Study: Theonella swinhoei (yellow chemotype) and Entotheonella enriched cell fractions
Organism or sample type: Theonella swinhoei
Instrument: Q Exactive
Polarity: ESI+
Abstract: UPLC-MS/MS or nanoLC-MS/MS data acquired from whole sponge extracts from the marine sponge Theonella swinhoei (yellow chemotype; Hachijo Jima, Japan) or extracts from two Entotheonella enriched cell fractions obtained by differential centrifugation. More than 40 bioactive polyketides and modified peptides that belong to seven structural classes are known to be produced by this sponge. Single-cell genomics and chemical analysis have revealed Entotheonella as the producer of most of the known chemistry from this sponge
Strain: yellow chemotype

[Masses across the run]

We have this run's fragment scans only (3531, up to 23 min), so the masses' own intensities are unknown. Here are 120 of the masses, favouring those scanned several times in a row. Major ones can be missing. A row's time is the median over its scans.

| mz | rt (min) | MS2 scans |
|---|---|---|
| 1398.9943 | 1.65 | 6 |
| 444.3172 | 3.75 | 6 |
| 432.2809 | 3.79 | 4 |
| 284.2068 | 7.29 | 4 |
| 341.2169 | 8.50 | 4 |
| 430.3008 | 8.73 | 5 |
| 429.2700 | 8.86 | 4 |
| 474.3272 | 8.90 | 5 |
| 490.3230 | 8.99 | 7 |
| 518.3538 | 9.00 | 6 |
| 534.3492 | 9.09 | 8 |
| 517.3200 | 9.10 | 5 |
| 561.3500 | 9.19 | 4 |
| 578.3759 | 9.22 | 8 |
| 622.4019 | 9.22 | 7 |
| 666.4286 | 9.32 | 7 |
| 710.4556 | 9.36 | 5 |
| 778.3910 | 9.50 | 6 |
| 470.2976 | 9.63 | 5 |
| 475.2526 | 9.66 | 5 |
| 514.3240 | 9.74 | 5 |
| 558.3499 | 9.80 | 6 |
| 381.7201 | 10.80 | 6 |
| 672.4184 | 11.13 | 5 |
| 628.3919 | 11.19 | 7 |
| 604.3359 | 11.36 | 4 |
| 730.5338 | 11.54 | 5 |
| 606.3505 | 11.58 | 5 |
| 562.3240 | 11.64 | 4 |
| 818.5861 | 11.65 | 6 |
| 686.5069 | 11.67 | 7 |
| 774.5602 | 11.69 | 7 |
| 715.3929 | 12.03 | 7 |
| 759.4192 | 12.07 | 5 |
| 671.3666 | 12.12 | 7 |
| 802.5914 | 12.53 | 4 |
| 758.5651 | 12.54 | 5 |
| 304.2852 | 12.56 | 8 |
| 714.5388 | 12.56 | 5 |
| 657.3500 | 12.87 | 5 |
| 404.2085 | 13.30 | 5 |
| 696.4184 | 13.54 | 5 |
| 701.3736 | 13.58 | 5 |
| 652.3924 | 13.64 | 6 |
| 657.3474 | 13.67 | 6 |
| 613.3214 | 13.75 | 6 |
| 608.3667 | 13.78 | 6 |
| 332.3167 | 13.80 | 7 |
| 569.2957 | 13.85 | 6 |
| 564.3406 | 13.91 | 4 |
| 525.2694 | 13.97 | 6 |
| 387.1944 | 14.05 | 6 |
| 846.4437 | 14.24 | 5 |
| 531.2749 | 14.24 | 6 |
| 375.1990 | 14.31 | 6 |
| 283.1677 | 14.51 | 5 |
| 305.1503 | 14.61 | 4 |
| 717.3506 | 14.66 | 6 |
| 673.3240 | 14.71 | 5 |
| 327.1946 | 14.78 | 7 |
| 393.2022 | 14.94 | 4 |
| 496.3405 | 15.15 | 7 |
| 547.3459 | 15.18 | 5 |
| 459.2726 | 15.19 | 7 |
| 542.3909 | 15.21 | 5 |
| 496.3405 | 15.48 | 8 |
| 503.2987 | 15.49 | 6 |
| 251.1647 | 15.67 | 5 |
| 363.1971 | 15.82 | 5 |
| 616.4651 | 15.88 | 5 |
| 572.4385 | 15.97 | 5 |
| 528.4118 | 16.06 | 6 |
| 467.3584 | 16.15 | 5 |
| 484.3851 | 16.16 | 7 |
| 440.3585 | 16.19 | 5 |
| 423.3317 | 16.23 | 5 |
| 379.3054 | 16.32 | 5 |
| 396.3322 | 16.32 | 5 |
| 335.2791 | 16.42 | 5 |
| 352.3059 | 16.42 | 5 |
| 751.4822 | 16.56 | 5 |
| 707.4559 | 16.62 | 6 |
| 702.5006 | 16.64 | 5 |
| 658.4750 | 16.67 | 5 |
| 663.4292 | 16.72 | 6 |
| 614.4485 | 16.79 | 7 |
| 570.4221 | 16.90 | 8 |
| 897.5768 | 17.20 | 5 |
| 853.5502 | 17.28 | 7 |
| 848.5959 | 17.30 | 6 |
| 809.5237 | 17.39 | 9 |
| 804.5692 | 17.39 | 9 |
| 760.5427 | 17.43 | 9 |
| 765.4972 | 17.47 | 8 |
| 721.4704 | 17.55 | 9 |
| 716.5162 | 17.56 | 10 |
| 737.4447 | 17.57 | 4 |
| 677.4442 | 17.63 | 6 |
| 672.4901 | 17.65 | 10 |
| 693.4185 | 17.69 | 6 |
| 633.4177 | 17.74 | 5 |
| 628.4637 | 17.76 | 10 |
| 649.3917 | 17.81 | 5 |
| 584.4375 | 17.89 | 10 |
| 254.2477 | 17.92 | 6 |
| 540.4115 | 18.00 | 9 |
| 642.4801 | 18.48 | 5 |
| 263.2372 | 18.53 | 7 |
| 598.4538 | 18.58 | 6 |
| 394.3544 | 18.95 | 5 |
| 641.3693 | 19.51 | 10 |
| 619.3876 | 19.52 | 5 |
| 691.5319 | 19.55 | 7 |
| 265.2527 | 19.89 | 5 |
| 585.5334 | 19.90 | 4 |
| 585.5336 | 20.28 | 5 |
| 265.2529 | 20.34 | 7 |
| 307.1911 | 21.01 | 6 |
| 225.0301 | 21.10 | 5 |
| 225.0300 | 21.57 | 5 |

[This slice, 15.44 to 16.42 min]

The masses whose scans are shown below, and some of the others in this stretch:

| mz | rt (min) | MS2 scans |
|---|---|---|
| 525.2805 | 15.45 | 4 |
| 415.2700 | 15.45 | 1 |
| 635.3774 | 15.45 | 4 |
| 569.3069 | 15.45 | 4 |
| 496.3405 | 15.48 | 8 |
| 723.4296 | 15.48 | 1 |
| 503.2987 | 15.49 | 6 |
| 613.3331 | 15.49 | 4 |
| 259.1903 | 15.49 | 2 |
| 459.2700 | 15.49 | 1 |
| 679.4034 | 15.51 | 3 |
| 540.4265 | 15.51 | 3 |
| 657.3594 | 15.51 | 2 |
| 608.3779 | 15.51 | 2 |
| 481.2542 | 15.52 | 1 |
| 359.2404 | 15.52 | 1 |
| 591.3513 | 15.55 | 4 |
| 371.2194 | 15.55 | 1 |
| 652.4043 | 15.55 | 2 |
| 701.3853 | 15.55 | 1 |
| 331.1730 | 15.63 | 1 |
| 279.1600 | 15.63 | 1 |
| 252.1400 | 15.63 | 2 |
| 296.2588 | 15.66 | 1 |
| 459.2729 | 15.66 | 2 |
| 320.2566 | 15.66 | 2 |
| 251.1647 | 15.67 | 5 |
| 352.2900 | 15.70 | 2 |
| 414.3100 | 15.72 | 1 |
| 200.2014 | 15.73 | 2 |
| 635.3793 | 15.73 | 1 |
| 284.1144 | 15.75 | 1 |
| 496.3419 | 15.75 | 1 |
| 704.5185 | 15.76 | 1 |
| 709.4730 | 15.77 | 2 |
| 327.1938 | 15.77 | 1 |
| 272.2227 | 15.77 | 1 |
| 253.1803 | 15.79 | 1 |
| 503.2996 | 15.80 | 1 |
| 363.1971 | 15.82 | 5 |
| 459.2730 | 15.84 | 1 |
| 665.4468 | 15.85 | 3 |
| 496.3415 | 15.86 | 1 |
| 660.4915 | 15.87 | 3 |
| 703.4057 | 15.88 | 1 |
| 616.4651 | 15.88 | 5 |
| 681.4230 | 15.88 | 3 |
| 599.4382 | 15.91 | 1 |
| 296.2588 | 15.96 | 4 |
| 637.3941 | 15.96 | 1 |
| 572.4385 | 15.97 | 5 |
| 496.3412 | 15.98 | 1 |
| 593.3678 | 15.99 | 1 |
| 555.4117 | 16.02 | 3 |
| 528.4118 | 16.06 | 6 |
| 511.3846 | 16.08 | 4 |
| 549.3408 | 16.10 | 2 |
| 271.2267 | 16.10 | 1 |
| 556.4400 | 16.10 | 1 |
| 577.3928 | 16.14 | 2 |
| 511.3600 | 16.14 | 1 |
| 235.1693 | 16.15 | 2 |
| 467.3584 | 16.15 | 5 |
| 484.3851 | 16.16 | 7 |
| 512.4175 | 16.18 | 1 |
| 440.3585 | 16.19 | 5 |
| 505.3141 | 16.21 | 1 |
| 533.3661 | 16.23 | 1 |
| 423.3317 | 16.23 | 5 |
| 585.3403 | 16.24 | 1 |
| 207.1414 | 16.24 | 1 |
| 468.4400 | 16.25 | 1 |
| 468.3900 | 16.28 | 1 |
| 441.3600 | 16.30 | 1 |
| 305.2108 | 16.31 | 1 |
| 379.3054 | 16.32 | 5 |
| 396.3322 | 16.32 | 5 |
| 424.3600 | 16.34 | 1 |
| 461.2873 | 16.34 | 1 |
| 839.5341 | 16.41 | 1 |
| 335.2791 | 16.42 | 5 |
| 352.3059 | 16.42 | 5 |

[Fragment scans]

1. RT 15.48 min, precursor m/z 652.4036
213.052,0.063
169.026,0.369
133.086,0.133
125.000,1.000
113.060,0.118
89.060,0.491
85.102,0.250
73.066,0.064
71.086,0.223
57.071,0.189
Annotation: Tentative composition C35H58NO10+. This spectrum alone may not be enough to confirm it.
Peaks:
57.071 = C4H9+
71.086 = C5H11+
73.066 = C4H9O+
85.102 = C6H13+
113.060 = C6H9O2+

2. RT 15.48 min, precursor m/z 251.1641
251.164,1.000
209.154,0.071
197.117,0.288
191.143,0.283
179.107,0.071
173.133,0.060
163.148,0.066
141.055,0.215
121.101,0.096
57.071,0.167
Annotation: C15H23O3+; most likely C15H22O3 as [M+H]+. No structure assigned.
Peaks:
57.071 = C4H9+
121.101 = C9H13+
141.055 = C7H9O3+
163.148 = C12H19+
173.133 = C13H17+
179.107 = C11H15O2+
191.143 = C13H19O+
197.117 = C11H17O3+
209.154 = C13H21O2+
251.164 = precursor

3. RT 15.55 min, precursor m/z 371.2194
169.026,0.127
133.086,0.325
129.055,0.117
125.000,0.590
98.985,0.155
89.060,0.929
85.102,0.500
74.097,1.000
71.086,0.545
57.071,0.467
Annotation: C16H36O7P+; most likely C16H35O7P as [M+H]+. No structure assigned. Class: Organic phosphoric acids and derivatives.
Peaks:
57.071 = C4H9+
71.086 = C5H11+
85.102 = C6H13+
89.060 = C4H9O2+
98.985 = H4O4P+
125.000 = C2H6O4P+
129.055 = C6H9O3+
169.026 = C4H10O5P+
Chance of each structure for C16H35O7P [M+H]+:
0.21 2-[2-(2-decoxyethoxy)ethoxy]ethyl dihydrogen phosphate, CCCCCCCCCCOCCOCCOCCOP(=O)(O)O (in silico)
0.79 not listed

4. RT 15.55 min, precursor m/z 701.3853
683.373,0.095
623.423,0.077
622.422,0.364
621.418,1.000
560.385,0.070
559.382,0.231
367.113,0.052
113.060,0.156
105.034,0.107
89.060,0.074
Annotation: Precursor loses HPO3 to 621.418. By mass alone: 113.060 C6H9O2+, 89.060 C4H9O2+.

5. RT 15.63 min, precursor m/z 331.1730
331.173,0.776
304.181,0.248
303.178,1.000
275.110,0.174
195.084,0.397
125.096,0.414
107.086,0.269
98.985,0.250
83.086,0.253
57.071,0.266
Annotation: By mass alone: 107.086 C8H11+, 83.086 C6H11+, 57.071 C4H9+. Formula candidates: C20H27O2S+, score 0.43.

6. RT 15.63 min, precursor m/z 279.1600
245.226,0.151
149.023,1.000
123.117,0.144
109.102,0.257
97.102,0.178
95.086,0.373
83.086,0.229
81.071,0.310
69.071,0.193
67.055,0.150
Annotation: Tentatively Dibutyl phthalate, CCCCOC(=O)c1ccccc1C(=O)OCCCC or a related isomer (C16H22O4, [M+H]+). Class: Benzene and substituted derivatives.
Peaks:
67.055 = C5H7+
69.071 = C5H9+
81.071 = C6H9+
83.086 = C6H11+
95.086 = C7H11+
97.102 = C7H13+
109.102 = C8H13+
123.117 = C9H15+
149.023 = C8H5O3+

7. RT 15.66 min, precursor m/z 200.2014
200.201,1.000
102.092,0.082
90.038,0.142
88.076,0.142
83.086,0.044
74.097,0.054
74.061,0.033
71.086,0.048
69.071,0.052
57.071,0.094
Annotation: Composition C12H26NO+; not identified further. Class: Fatty Acyls.
Peaks:
57.071 = C4H9+
69.071 = C5H9+
71.086 = C5H11+
74.061 = C3H8NO+
74.097 = C4H12N+
83.086 = C6H11+
88.076 = C4H10NO+
102.092 = C5H12NO+
200.201 = precursor

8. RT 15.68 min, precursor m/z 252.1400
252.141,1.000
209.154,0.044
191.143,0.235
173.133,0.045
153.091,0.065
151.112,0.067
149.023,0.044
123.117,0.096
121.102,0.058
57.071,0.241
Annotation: By mass alone: 173.133 C13H17+, 57.071 C4H9+.

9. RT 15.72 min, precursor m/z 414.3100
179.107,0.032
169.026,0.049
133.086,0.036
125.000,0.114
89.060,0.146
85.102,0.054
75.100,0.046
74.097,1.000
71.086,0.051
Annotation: By mass alone: 89.060 C4H9O2+, 85.102 C6H13+, 74.097 C4H12N+, 71.086 C5H11+.

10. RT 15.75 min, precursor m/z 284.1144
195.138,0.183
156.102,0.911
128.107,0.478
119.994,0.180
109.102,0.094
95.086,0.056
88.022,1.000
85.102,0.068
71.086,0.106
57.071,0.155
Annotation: By mass alone: 109.102 C8H13+, 95.086 C7H11+, 85.102 C6H13+, 71.086 C5H11+, 57.071 C4H9+.

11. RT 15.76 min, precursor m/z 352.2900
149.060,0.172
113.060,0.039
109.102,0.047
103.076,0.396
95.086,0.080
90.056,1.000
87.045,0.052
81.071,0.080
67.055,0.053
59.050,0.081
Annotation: By mass alone: 103.076 C5H11O2+, 95.086 C7H11+, 90.056 C3H8NO2+, 87.045 C4H7O2+, 81.071 C6H9+, 67.055 C5H7+, 59.050 C3H7O+.

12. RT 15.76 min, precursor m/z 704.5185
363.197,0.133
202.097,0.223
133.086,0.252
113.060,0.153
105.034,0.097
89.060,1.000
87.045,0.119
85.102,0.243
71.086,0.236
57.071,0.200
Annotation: Tentatively CCCCCCCCCCOCCOCCOCCOCCOCCOCCOCCOCCOCCOCCOCCOCCO or a related isomer (C34H70O13, [M+NH4]+). Class: Organooxygen compounds.
Peaks:
57.071 = C4H9+
71.086 = C5H11+
85.102 = C6H13+
87.045 = C4H7O2+
89.060 = C4H9O2+
105.034 = C7H5O+
113.060 = C6H9O2+

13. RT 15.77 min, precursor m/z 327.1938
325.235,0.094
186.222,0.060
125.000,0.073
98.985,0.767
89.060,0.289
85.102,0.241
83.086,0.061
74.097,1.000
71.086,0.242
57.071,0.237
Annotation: Composition C14H32O6P+; not identified further. Class: Organic phosphoric acids and derivatives.
Peaks:
57.071 = C4H9+
71.086 = C5H11+
83.086 = C6H11+
85.102 = C6H13+
89.060 = C4H9O2+
98.985 = H4O4P+
125.000 = C2H6O4P+

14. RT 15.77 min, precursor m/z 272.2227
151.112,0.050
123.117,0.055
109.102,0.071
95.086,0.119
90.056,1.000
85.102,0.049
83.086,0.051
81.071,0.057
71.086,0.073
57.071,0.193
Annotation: C15H30NO3+; most likely C15H29NO3 as [M+H]+. No structure assigned. Class: Carboxylic acids and derivatives.
Peaks:
57.071 = C4H9+
71.086 = C5H11+
81.071 = C6H9+
83.086 = C6H11+
85.102 = C6H13+
90.056 = C3H8NO2+
95.086 = C7H11+
109.102 = C8H13+
123.117 = C9H15+

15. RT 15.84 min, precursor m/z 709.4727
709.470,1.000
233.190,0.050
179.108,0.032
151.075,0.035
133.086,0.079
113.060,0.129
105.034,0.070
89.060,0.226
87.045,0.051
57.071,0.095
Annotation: Elutes with scan 12, and together they fit one molecule, C34H70O13, as [M+NH4]+ there and [M+Na]+ here. Tentatively CCCCCCCCCCOCCOCCOCCOCCOCCOCCOCCOCCOCCOCCOCCOCCO or a related isomer (C34H70O13, [M+Na]+). Class: Organooxygen compounds. Another ion of the same compound would help confirm this.
Peaks:
57.071 = C4H9+
87.045 = C4H7O2+
89.060 = C4H9O2+
105.034 = C7H5O+
113.060 = C6H9O2+
151.075 = C9H11O2+
179.108 = C11H15O2+
709.470 = precursor

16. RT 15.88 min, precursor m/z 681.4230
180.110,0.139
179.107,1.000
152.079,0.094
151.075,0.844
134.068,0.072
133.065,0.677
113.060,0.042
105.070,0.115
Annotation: Tentative composition C32H66KO12+. Another ion of the same compound would help confirm this.
Peaks:
105.070 = C8H9+
113.060 = C6H9O2+
133.065 = C9H9O+
151.075 = C9H11O2+
179.107 = C11H15O2+

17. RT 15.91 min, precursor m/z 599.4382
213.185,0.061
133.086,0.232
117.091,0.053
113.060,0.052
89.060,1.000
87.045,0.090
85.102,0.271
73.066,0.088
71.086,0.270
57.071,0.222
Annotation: Tentatively CCCCCCCCCCOCCOCCOCCOCCOCCOCCOCCOCCOCCOCCO or a related isomer (C30H62O11, [M+H]+). Class: Organooxygen compounds.
Peaks:
57.071 = C4H9+
71.086 = C5H11+
73.066 = C4H9O+
85.102 = C6H13+
87.045 = C4H7O2+
89.060 = C4H9O2+
113.060 = C6H9O2+
117.091 = C6H13O2+
213.185 = C13H25O2+

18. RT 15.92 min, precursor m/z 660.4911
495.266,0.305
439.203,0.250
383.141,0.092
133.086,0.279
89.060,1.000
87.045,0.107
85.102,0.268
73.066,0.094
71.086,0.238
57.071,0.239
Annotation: Tentatively CCCCCCCCCCOCCOCCOCCOCCOCCOCCOCCOCCOCCOCCOCCO or a related isomer (C32H66O12, [M+NH4]+). Class: Organooxygen compounds.
Peaks:
57.071 = C4H9+
71.086 = C5H11+
73.066 = C4H9O+
85.102 = C6H13+
87.045 = C4H7O2+
89.060 = C4H9O2+

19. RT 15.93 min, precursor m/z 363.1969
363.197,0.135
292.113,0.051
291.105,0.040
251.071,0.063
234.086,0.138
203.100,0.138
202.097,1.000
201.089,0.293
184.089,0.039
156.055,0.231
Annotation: Formula candidates: C19H32NaO3S+, score 0.29.

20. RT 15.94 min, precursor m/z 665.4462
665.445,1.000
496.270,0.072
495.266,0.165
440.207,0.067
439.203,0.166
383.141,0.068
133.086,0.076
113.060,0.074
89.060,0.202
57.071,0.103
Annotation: Elutes with scan 18, and together they fit one molecule, C32H66O12, as [M+NH4]+ there and [M+Na]+ here. That would make the ion C32H66NaO12+.
Peaks:
57.071 = C4H9+
89.060 = C4H9O2+
113.060 = C6H9O2+
665.445 = precursor

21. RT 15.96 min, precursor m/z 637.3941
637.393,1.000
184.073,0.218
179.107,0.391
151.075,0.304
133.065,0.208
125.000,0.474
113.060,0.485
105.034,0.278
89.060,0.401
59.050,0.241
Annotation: Elutes with scan 17, and the two masses fit one molecule, C30H62O11, as [M+H]+ there and [M+K]+ here. From this scan alone: By mass alone: 113.060 C6H9O2+, 89.060 C4H9O2+, 59.050 C3H7O+. Possible markers: 89.060 (polyethylene glycol unit).

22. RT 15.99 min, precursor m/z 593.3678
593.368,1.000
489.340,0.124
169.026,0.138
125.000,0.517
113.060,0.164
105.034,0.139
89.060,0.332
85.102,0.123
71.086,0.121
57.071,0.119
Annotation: C28H58KO10+; most likely C28H58O10 as [M+K]+. No structure assigned. Class: Organooxygen compounds. Another ion of the same compound would help confirm this.
Peaks:
57.071 = C4H9+
71.086 = C5H11+
85.102 = C6H13+
89.060 = C4H9O2+
105.034 = C7H5O+
113.060 = C6H9O2+
125.000 = C4H6KO2+
593.368 = precursor

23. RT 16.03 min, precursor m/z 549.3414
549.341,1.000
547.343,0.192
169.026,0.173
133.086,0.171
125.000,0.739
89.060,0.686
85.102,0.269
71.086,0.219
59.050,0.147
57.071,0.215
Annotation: By mass alone: 89.060 C4H9O2+, 85.102 C6H13+, 71.086 C5H11+, 59.050 C3H7O+, 57.071 C4H9+. Possible markers: 89.060 (polyethylene glycol unit).

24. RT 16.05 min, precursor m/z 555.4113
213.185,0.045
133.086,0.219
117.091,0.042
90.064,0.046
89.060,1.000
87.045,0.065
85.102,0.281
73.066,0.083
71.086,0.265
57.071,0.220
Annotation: Elutes with scan 22, and together they fit one molecule, C28H58O10, as [M+K]+ there and [M+H]+ here. Tentatively CCCCCCCCCCOCCOCCOCCOCCOCCOCCOCCOCCOCCO or a related isomer (C28H58O10, [M+H]+). Class: Organooxygen compounds.
Peaks:
57.071 = C4H9+
71.086 = C5H11+
73.066 = C4H9O+
85.102 = C6H13+
87.045 = C4H7O2+
89.060 = C4H9O2+
117.091 = C6H13O2+
213.185 = C13H25O2+

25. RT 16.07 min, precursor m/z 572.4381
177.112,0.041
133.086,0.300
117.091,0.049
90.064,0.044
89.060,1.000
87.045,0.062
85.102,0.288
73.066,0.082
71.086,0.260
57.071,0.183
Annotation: Comes out with scan 24, and the two masses fit one molecule, C28H58O10, as [M+H]+ there and [M+NH4]+ here. Tentatively CCCCCCCCCCOCCOCCOCCOCCOCCOCCOCCOCCOCCO or a related isomer (C28H58O10, [M+NH4]+). Class: Organooxygen compounds.
Peaks:
57.071 = C4H9+
71.086 = C5H11+
73.066 = C4H9O+
85.102 = C6H13+
87.045 = C4H7O2+
89.060 = C4H9O2+
117.091 = C6H13O2+
177.112 = C8H17O4+

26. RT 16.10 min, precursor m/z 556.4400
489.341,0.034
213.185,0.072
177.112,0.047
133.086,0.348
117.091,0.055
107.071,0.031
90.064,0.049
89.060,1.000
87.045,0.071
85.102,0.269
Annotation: Tentatively Octaethylene glycol monododecyl ether, CCCCCCCCCCCCOCCOCCOCCOCCOCCOCCOCCOCCO or a related isomer (C28H58O9, [M+NH4]+). Class: Organooxygen compounds.
Peaks:
85.102 = C6H13+
87.045 = C4H7O2+
89.060 = C4H9O2+
117.091 = C6H13O2+
177.112 = C8H17O4+
213.185 = C13H25O2+

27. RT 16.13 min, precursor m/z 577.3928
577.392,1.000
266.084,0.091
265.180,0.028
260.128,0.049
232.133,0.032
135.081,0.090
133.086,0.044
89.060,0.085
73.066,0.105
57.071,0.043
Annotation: C28H58NaO10+; most likely C28H58O10 as [M+Na]+. No structure assigned. Class: Organooxygen compounds. Another ion of the same compound would help confirm this.
Peaks:
57.071 = C4H9+
73.066 = C4H9O+
89.060 = C4H9O2+
135.081 = C9H11O+
577.392 = precursor

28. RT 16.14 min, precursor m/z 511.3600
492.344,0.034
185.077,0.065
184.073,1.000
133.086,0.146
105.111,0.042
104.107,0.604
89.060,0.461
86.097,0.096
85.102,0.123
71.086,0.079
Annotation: By mass alone: 104.107 C5H14NO+, 89.060 C4H9O2+, 86.097 C5H12N+, 85.102 C6H13+, 71.086 C5H11+. Possible markers: 104.107 (choline), 89.060 (polyethylene glycol unit).

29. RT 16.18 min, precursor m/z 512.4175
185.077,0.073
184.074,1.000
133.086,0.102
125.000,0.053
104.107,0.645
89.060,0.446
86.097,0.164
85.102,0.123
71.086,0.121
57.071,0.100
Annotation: By mass alone: 104.107 C5H14NO+, 89.060 C4H9O2+, 86.097 C5H12N+, 85.102 C6H13+, 71.086 C5H11+, 57.071 C4H9+. Possible markers: 104.107 (choline), 89.060 (polyethylene glycol unit).

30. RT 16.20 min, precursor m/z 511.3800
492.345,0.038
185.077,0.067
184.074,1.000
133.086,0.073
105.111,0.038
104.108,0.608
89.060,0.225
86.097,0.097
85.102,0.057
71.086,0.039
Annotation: By mass alone: 104.108 C5H14NO+, 89.060 C4H9O2+, 86.097 C5H12N+, 85.102 C6H13+. Possible markers: 104.108 (choline), 89.060 (polyethylene glycol unit).

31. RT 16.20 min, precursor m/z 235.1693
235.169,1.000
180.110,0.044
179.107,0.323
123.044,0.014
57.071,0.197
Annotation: Likely 3,5-Ditert-butyl-4-hydroxybenzaldehyde, CC(C)(C)c1cc(C=O)cc(C(C)(C)C)c1O (C15H22O2, [M+H]+).
Peaks:
57.071 = C4H9+ (piece *C(C)(C)C)
123.044 = C7H7O2+
179.107 = C11H15O2+ (piece *c1cc(C=O)cc(C(C)(C)C)c1O)
235.169 = precursor
Chance of each structure for C15H22O2 [M+H]+:
0.88 3,5-Ditert-butyl-4-hydroxybenzaldehyde, CC(C)(C)c1cc(C=O)cc(C(C)(C)C)c1O
0.06 3,5-Di-tert-butylsalicylaldehyde, CC(C)(C)c1cc(C=O)c(O)c(C(C)(C)C)c1
0.06 not listed

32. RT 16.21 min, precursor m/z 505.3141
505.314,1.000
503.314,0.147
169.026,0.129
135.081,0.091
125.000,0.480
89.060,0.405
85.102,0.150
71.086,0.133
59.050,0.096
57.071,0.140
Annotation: Tentatively CCCCCCCCCCOCCOCCOCCOCCOCCOCCOCCO or a related isomer (C24H50O8, [M+K]+). Class: Organooxygen compounds. Another ion of the same compound would help confirm this.
Peaks:
57.071 = C4H9+
59.050 = C3H7O+
71.086 = C5H11+
85.102 = C6H13+
89.060 = C4H9O2+
125.000 = C4H6KO2+
135.081 = C9H11O+
505.314 = precursor

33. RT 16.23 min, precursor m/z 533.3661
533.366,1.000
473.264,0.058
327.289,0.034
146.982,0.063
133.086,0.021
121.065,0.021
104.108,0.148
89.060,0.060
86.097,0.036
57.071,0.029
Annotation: By mass alone: 104.108 C5H14NO+, 89.060 C4H9O2+, 86.097 C5H12N+, 57.071 C4H9+. Possible markers: 104.108 (choline), 89.060 (polyethylene glycol unit).

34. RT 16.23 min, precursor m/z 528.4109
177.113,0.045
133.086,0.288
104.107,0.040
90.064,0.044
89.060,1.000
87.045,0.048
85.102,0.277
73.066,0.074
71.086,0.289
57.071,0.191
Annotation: Tentatively CCCCCCCCCCOCCOCCOCCOCCOCCOCCOCCOCCO or a related isomer (C26H54O9, [M+NH4]+). Class: Organooxygen compounds.
Peaks:
57.071 = C4H9+
71.086 = C5H11+
73.066 = C4H9O+
85.102 = C6H13+
87.045 = C4H7O2+
89.060 = C4H9O2+
177.113 = C8H17O4+

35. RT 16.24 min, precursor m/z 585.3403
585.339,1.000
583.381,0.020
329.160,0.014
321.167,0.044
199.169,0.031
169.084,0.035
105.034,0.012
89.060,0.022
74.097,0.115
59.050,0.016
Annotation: By mass alone: 89.060 C4H9O2+, 74.097 C4H12N+, 59.050 C3H7O+. Possible markers: 89.060 (polyethylene glycol unit).

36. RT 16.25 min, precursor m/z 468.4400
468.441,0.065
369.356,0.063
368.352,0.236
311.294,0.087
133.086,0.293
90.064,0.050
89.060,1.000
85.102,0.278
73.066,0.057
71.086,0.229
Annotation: Tentative composition C29H58NO3+.
Peaks:
71.086 = C5H11+
73.066 = C4H9O+
85.102 = C6H13+
311.294 = C20H39O2+
368.352 = C23H46NO2+
468.441 = precursor

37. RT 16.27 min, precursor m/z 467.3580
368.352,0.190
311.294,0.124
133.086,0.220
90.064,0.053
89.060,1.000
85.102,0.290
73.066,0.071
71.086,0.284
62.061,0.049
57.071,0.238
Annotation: Comes out with scan 32, and the two masses fit one molecule, C24H50O8, as [M+K]+ there and [M+H]+ here. Tentatively CCCCCCCCCCOCCOCCOCCOCCOCCOCCOCCO or a related isomer (C24H50O8, [M+H]+).
Peaks:
57.071 = C4H9+
71.086 = C5H11+
73.066 = C4H9O+
85.102 = C6H13+
89.060 = C4H9O2+
Chance of each structure for C24H50O8 [M+H]+:
0.35 CCCCCCCCCCOCCOCCOCCOCCOCCOCCOCCO
0.65 not listed

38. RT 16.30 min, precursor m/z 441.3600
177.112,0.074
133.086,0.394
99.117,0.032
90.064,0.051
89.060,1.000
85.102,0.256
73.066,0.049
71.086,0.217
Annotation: By mass alone: 89.060 C4H9O2+, 85.102 C6H13+, 71.086 C5H11+. Possible markers: 89.060 (polyethylene glycol unit).

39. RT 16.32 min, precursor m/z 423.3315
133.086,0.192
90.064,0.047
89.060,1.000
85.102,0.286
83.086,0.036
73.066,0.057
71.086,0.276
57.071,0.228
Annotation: Tentatively CCCCCCCCCCOCCOCCOCCOCCOCCOCCO or a related isomer (C22H46O7, [M+H]+). Class: Organooxygen compounds.
Peaks:
57.071 = C4H9+
71.086 = C5H11+
73.066 = C4H9O+
85.102 = C6H13+
89.060 = C4H9O2+

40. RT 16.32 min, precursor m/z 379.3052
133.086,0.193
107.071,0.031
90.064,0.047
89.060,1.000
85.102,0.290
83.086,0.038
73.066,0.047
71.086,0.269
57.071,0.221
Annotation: Tentatively 2-[2-[2-[2-(2-decoxyethoxy)ethoxy]ethoxy]ethoxy]ethanol, CCCCCCCCCCOCCOCCOCCOCCOCCO or a related isomer (C20H42O6, [M+H]+). Class: Organooxygen compounds.
Peaks:
57.071 = C4H9+
71.086 = C5H11+
73.066 = C4H9O+
85.102 = C6H13+
89.060 = C4H9O2+

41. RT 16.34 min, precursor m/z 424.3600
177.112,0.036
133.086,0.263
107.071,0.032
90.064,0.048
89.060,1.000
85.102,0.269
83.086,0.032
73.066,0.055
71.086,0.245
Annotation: By mass alone: 89.060 C4H9O2+, 85.102 C6H13+, 73.066 C4H9O+, 71.086 C5H11+. Possible markers: 89.060 (polyethylene glycol unit).

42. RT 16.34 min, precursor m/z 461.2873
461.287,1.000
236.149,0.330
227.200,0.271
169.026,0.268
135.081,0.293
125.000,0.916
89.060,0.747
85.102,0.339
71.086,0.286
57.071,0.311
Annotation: Tentative composition C22H46KO7+. Another ion of the same compound would help confirm this.
Peaks:
57.071 = C4H9+
71.086 = C5H11+
85.102 = C6H13+
89.060 = C4H9O2+
125.000 = C4H6KO2+
135.081 = C9H11O+
169.026 = C6H10KO3+
227.200 = C14H27O2+
461.287 = precursor

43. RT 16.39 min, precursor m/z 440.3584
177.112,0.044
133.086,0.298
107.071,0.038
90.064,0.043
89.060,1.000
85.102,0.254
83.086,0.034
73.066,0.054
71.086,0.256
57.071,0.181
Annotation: Appears at about the same time as scan 39, and together they fit one molecule, C22H46O7, as [M+H]+ there and [M+NH4]+ here. So this ion is probably C22H50NO7+.
Peaks:
57.071 = C4H9+
71.086 = C5H11+
73.066 = C4H9O+
85.102 = C6H13+
89.060 = C4H9O2+
177.112 = C8H17O4+
Chance of each structure for C22H46O7 [M+NH4]+:
0.46 CCCCCCCCCCOCCOCCOCCOCCOCCOCCO
0.08 CC(C)CCCCCCCOCCOCCOCCOCCOCCOCCO
0.03 CCCCCCCC(C)COCCOCCOCCOCCOCCOCCO
0.43 not listed

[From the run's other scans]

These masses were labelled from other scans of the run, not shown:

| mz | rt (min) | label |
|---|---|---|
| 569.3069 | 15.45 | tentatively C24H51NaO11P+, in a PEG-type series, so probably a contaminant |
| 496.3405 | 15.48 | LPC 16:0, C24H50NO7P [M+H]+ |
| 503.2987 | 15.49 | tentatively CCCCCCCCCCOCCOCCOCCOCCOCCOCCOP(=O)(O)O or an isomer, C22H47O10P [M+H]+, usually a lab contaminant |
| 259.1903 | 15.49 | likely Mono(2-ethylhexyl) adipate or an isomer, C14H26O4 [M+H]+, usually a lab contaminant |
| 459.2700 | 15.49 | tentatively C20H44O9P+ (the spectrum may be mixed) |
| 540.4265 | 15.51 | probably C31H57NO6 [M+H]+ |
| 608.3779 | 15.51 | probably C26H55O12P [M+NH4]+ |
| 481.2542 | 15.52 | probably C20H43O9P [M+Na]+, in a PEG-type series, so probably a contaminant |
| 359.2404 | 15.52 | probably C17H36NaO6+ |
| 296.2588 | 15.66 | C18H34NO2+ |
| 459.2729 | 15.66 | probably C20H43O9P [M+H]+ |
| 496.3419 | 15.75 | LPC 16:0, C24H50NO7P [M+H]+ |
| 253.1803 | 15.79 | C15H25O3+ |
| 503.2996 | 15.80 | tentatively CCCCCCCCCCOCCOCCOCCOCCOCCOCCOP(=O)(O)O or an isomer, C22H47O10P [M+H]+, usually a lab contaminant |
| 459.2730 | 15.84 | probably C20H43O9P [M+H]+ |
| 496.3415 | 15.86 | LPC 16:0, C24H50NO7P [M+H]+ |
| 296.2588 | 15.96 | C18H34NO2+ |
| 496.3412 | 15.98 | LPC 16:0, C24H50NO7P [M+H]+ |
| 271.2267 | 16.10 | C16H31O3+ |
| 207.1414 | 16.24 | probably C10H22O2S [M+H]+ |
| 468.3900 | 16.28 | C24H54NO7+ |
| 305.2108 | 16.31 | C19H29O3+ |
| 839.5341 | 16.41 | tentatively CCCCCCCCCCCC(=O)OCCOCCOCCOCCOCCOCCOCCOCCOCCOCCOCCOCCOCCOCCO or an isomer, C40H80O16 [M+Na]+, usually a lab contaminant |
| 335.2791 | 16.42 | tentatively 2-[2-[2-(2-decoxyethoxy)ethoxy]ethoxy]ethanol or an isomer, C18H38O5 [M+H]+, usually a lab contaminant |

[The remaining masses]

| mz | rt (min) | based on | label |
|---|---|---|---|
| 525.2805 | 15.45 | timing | probably [M+Na]+ of the molecule that gives 503.2987 (tentatively CCCCCCCCCCOCCOCCOCCOCCOCCOCCOP(=O)(O)O or an isomer), usually a lab contaminant |
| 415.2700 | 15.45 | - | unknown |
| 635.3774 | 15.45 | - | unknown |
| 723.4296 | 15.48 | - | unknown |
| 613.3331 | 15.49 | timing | probably [M+Na]+ of the molecule that gives 608.3779 (C26H55O12P) |
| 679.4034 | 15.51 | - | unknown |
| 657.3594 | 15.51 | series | likely a PEG-type polymer or detergent, in a series 44.026 Da apart in neutral mass |
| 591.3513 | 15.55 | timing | probably [M+H]+ of the molecule that gives 608.3779 (C26H55O12P) |
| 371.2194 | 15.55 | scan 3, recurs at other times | probably C16H35O7P [M+H]+ (perhaps background, or a peak's tail) |
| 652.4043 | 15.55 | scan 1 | tentatively C35H58NO10+ |
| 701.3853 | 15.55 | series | likely a PEG-type polymer or detergent, in a series 44.026 Da apart in neutral mass |
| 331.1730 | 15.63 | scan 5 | unknown |
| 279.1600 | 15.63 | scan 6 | tentatively Dibutyl phthalate or an isomer, C16H22O4 [M+H]+, usually a lab contaminant |
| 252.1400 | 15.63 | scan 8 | unknown |
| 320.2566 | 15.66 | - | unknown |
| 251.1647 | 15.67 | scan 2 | probably C15H22O3 [M+H]+ |
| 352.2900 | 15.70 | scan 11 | unknown |
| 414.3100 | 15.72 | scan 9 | unknown |
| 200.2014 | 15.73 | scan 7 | C12H26NO+ |
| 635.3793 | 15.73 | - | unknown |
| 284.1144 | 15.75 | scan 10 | unknown |
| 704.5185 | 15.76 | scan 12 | tentatively CCCCCCCCCCOCCOCCOCCOCCOCCOCCOCCOCCOCCOCCOCCOCCO or an isomer, C34H70O13 [M+NH4]+, usually a lab contaminant |
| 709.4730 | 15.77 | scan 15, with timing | probably [M+Na]+ of the molecule that gives 704.5185 (C34H70O13), usually a lab contaminant |
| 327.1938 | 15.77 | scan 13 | C14H32O6P+ |
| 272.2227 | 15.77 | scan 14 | probably C15H29NO3 [M+H]+ |
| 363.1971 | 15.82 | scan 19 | unknown |
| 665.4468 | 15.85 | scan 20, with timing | probably [M+Na]+ of the molecule that gives 660.4915 (tentatively CCCCCCCCCCOCCOCCOCCOCCOCCOCCOCCOCCOCCOCCOCCO or an isomer), usually a lab contaminant |
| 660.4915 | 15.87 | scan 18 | tentatively CCCCCCCCCCOCCOCCOCCOCCOCCOCCOCCOCCOCCOCCOCCO or an isomer, C32H66O12 [M+NH4]+, usually a lab contaminant |
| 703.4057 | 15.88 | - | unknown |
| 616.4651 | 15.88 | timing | probably [M+NH4]+ of the molecule that gives 599.4382 (tentatively CCCCCCCCCCOCCOCCOCCOCCOCCOCCOCCOCCOCCOCCO or an isomer), usually a lab contaminant |
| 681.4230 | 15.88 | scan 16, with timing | probably [M+K]+ of the molecule that gives 660.4915 (tentatively CCCCCCCCCCOCCOCCOCCOCCOCCOCCOCCOCCOCCOCCOCCO or an isomer), usually a lab contaminant |
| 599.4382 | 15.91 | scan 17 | tentatively CCCCCCCCCCOCCOCCOCCOCCOCCOCCOCCOCCOCCOCCO or an isomer, C30H62O11 [M+H]+, usually a lab contaminant |
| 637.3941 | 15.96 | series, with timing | probably [M+K]+ of the molecule that gives 599.4382 (tentatively CCCCCCCCCCOCCOCCOCCOCCOCCOCCOCCOCCOCCOCCO or an isomer), usually a lab contaminant |
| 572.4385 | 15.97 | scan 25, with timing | probably [M+NH4]+ of the molecule that gives 555.4117 (tentatively CCCCCCCCCCOCCOCCOCCOCCOCCOCCOCCOCCOCCO or an isomer), usually a lab contaminant |
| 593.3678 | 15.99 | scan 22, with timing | probably [M+K]+ of the molecule that gives 555.4117 (tentatively CCCCCCCCCCOCCOCCOCCOCCOCCOCCOCCOCCOCCO or an isomer), usually a lab contaminant |
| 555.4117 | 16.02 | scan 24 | tentatively CCCCCCCCCCOCCOCCOCCOCCOCCOCCOCCOCCOCCO or an isomer, C28H58O10 [M+H]+, usually a lab contaminant |
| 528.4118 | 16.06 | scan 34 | tentatively CCCCCCCCCCOCCOCCOCCOCCOCCOCCOCCOCCO or an isomer, C26H54O9 [M+NH4]+, usually a lab contaminant |
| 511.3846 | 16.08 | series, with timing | probably [M+H]+ of the molecule that gives 528.4118 (tentatively CCCCCCCCCCOCCOCCOCCOCCOCCOCCOCCOCCO or an isomer), usually a lab contaminant |
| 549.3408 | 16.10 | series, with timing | probably [M+K]+ of the molecule that gives 528.4118 (tentatively CCCCCCCCCCOCCOCCOCCOCCOCCOCCOCCOCCO or an isomer), usually a lab contaminant |
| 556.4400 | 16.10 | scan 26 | tentatively Octaethylene glycol monododecyl ether or an isomer, C28H58O9 [M+NH4]+, usually a lab contaminant |
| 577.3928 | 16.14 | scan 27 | probably C28H58O10 [M+Na]+ |
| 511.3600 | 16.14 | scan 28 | unknown |
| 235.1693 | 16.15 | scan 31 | likely 3,5-Ditert-butyl-4-hydroxybenzaldehyde, C15H22O2 [M+H]+, usually a lab contaminant |
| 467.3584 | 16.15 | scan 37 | tentatively CCCCCCCCCCOCCOCCOCCOCCOCCOCCOCCO or an isomer, C24H50O8 [M+H]+, usually a lab contaminant |
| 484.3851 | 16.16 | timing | probably [M+NH4]+ of the molecule that gives 467.3584 (tentatively CCCCCCCCCCOCCOCCOCCOCCOCCOCCOCCO or an isomer), usually a lab contaminant |
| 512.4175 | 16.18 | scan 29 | unknown |
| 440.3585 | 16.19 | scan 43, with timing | probably [M+NH4]+ of the molecule that gives 423.3317 (tentatively CCCCCCCCCCOCCOCCOCCOCCOCCOCCO or an isomer), usually a lab contaminant |
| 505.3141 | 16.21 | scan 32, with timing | probably [M+K]+ of the molecule that gives 467.3584 (tentatively CCCCCCCCCCOCCOCCOCCOCCOCCOCCOCCO or an isomer), usually a lab contaminant |
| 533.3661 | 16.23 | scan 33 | unknown |
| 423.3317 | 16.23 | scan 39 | tentatively CCCCCCCCCCOCCOCCOCCOCCOCCOCCO or an isomer, C22H46O7 [M+H]+, usually a lab contaminant |
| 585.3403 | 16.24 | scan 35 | unknown |
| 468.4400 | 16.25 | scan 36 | tentatively C29H58NO3+ |
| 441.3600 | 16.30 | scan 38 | unknown |
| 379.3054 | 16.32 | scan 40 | tentatively 2-[2-[2-[2-(2-decoxyethoxy)ethoxy]ethoxy]ethoxy]ethanol or an isomer, C20H42O6 [M+H]+, usually a lab contaminant |
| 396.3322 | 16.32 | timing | probably [M+NH4]+ of the molecule that gives 379.3054 (C20H42O6), usually a lab contaminant |
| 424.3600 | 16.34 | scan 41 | unknown |
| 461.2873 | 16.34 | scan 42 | tentatively C22H46KO7+, in a PEG-type series, so probably a contaminant |
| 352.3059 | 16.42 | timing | probably [M+NH4]+ of the molecule that gives 335.2791 (C18H38O5), usually a lab contaminant |

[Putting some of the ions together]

- At 15.49 min, 2 masses probably come from one molecule, tentatively CCCCCCCCCCOCCOCCOCCOCCOCCOCCOP(=O)(O)O or an isomer (C22H47O10P), usually a lab contaminant: 503.2987 [M+H]+ and 525.2805 [M+Na]+.
- At 15.51 min, 3 masses probably come from one molecule, C26H55O12P: 608.3779 [M+NH4]+, 591.3513 [M+H]+ and 613.3331 [M+Na]+.
- At 15.76 min, 2 masses probably come from one molecule, tentatively CCCCCCCCCCOCCOCCOCCOCCOCCOCCOCCOCCOCCOCCOCCOCCO or an isomer (C34H70O13), usually a lab contaminant: 704.5185 [M+NH4]+ and 709.4730 [M+Na]+.
- At 15.87 min, 3 masses probably come from one molecule, tentatively CCCCCCCCCCOCCOCCOCCOCCOCCOCCOCCOCCOCCOCCOCCO or an isomer (C32H66O12), usually a lab contaminant: 660.4915 [M+NH4]+, 665.4468 [M+Na]+ and 681.4230 [M+K]+.
- At 15.91 min, 3 masses probably come from one molecule, tentatively CCCCCCCCCCOCCOCCOCCOCCOCCOCCOCCOCCOCCOCCO or an isomer (C30H62O11), usually a lab contaminant: 599.4382 [M+H]+, 616.4651 [M+NH4]+ and 637.3941 [M+K]+.
- At 16.02 min, 3 masses probably come from one molecule, tentatively CCCCCCCCCCOCCOCCOCCOCCOCCOCCOCCOCCOCCO or an isomer (C28H58O10), usually a lab contaminant: 555.4117 [M+H]+, 572.4385 [M+NH4]+ and 593.3678 [M+K]+.
- At 16.06 min, 3 masses probably come from one molecule, tentatively CCCCCCCCCCOCCOCCOCCOCCOCCOCCOCCOCCO or an isomer (C26H54O9), usually a lab contaminant: 528.4118 [M+NH4]+, 511.3846 [M+H]+ and 549.3408 [M+K]+.
- At 16.15 min, 3 masses probably come from one molecule, tentatively CCCCCCCCCCOCCOCCOCCOCCOCCOCCOCCO or an isomer (C24H50O8), usually a lab contaminant: 467.3584 [M+H]+, 484.3851 [M+NH4]+ and 505.3141 [M+K]+.
- At 16.23 min, 2 masses probably come from one molecule, tentatively CCCCCCCCCCOCCOCCOCCOCCOCCOCCO or an isomer (C22H46O7), usually a lab contaminant: 423.3317 [M+H]+ and 440.3585 [M+NH4]+.
- At 16.32 min, 2 masses probably come from one molecule, tentatively 2-[2-[2-[2-(2-decoxyethoxy)ethoxy]ethoxy]ethoxy]ethanol or an isomer (C20H42O6), usually a lab contaminant: 379.3054 [M+H]+ and 396.3322 [M+NH4]+.
- At 16.42 min, 2 masses probably come from one molecule, tentatively 2-[2-[2-(2-decoxyethoxy)ethoxy]ethoxy]ethanol or an isomer (C18H38O5), usually a lab contaminant: 335.2791 [M+H]+ and 352.3059 [M+NH4]+.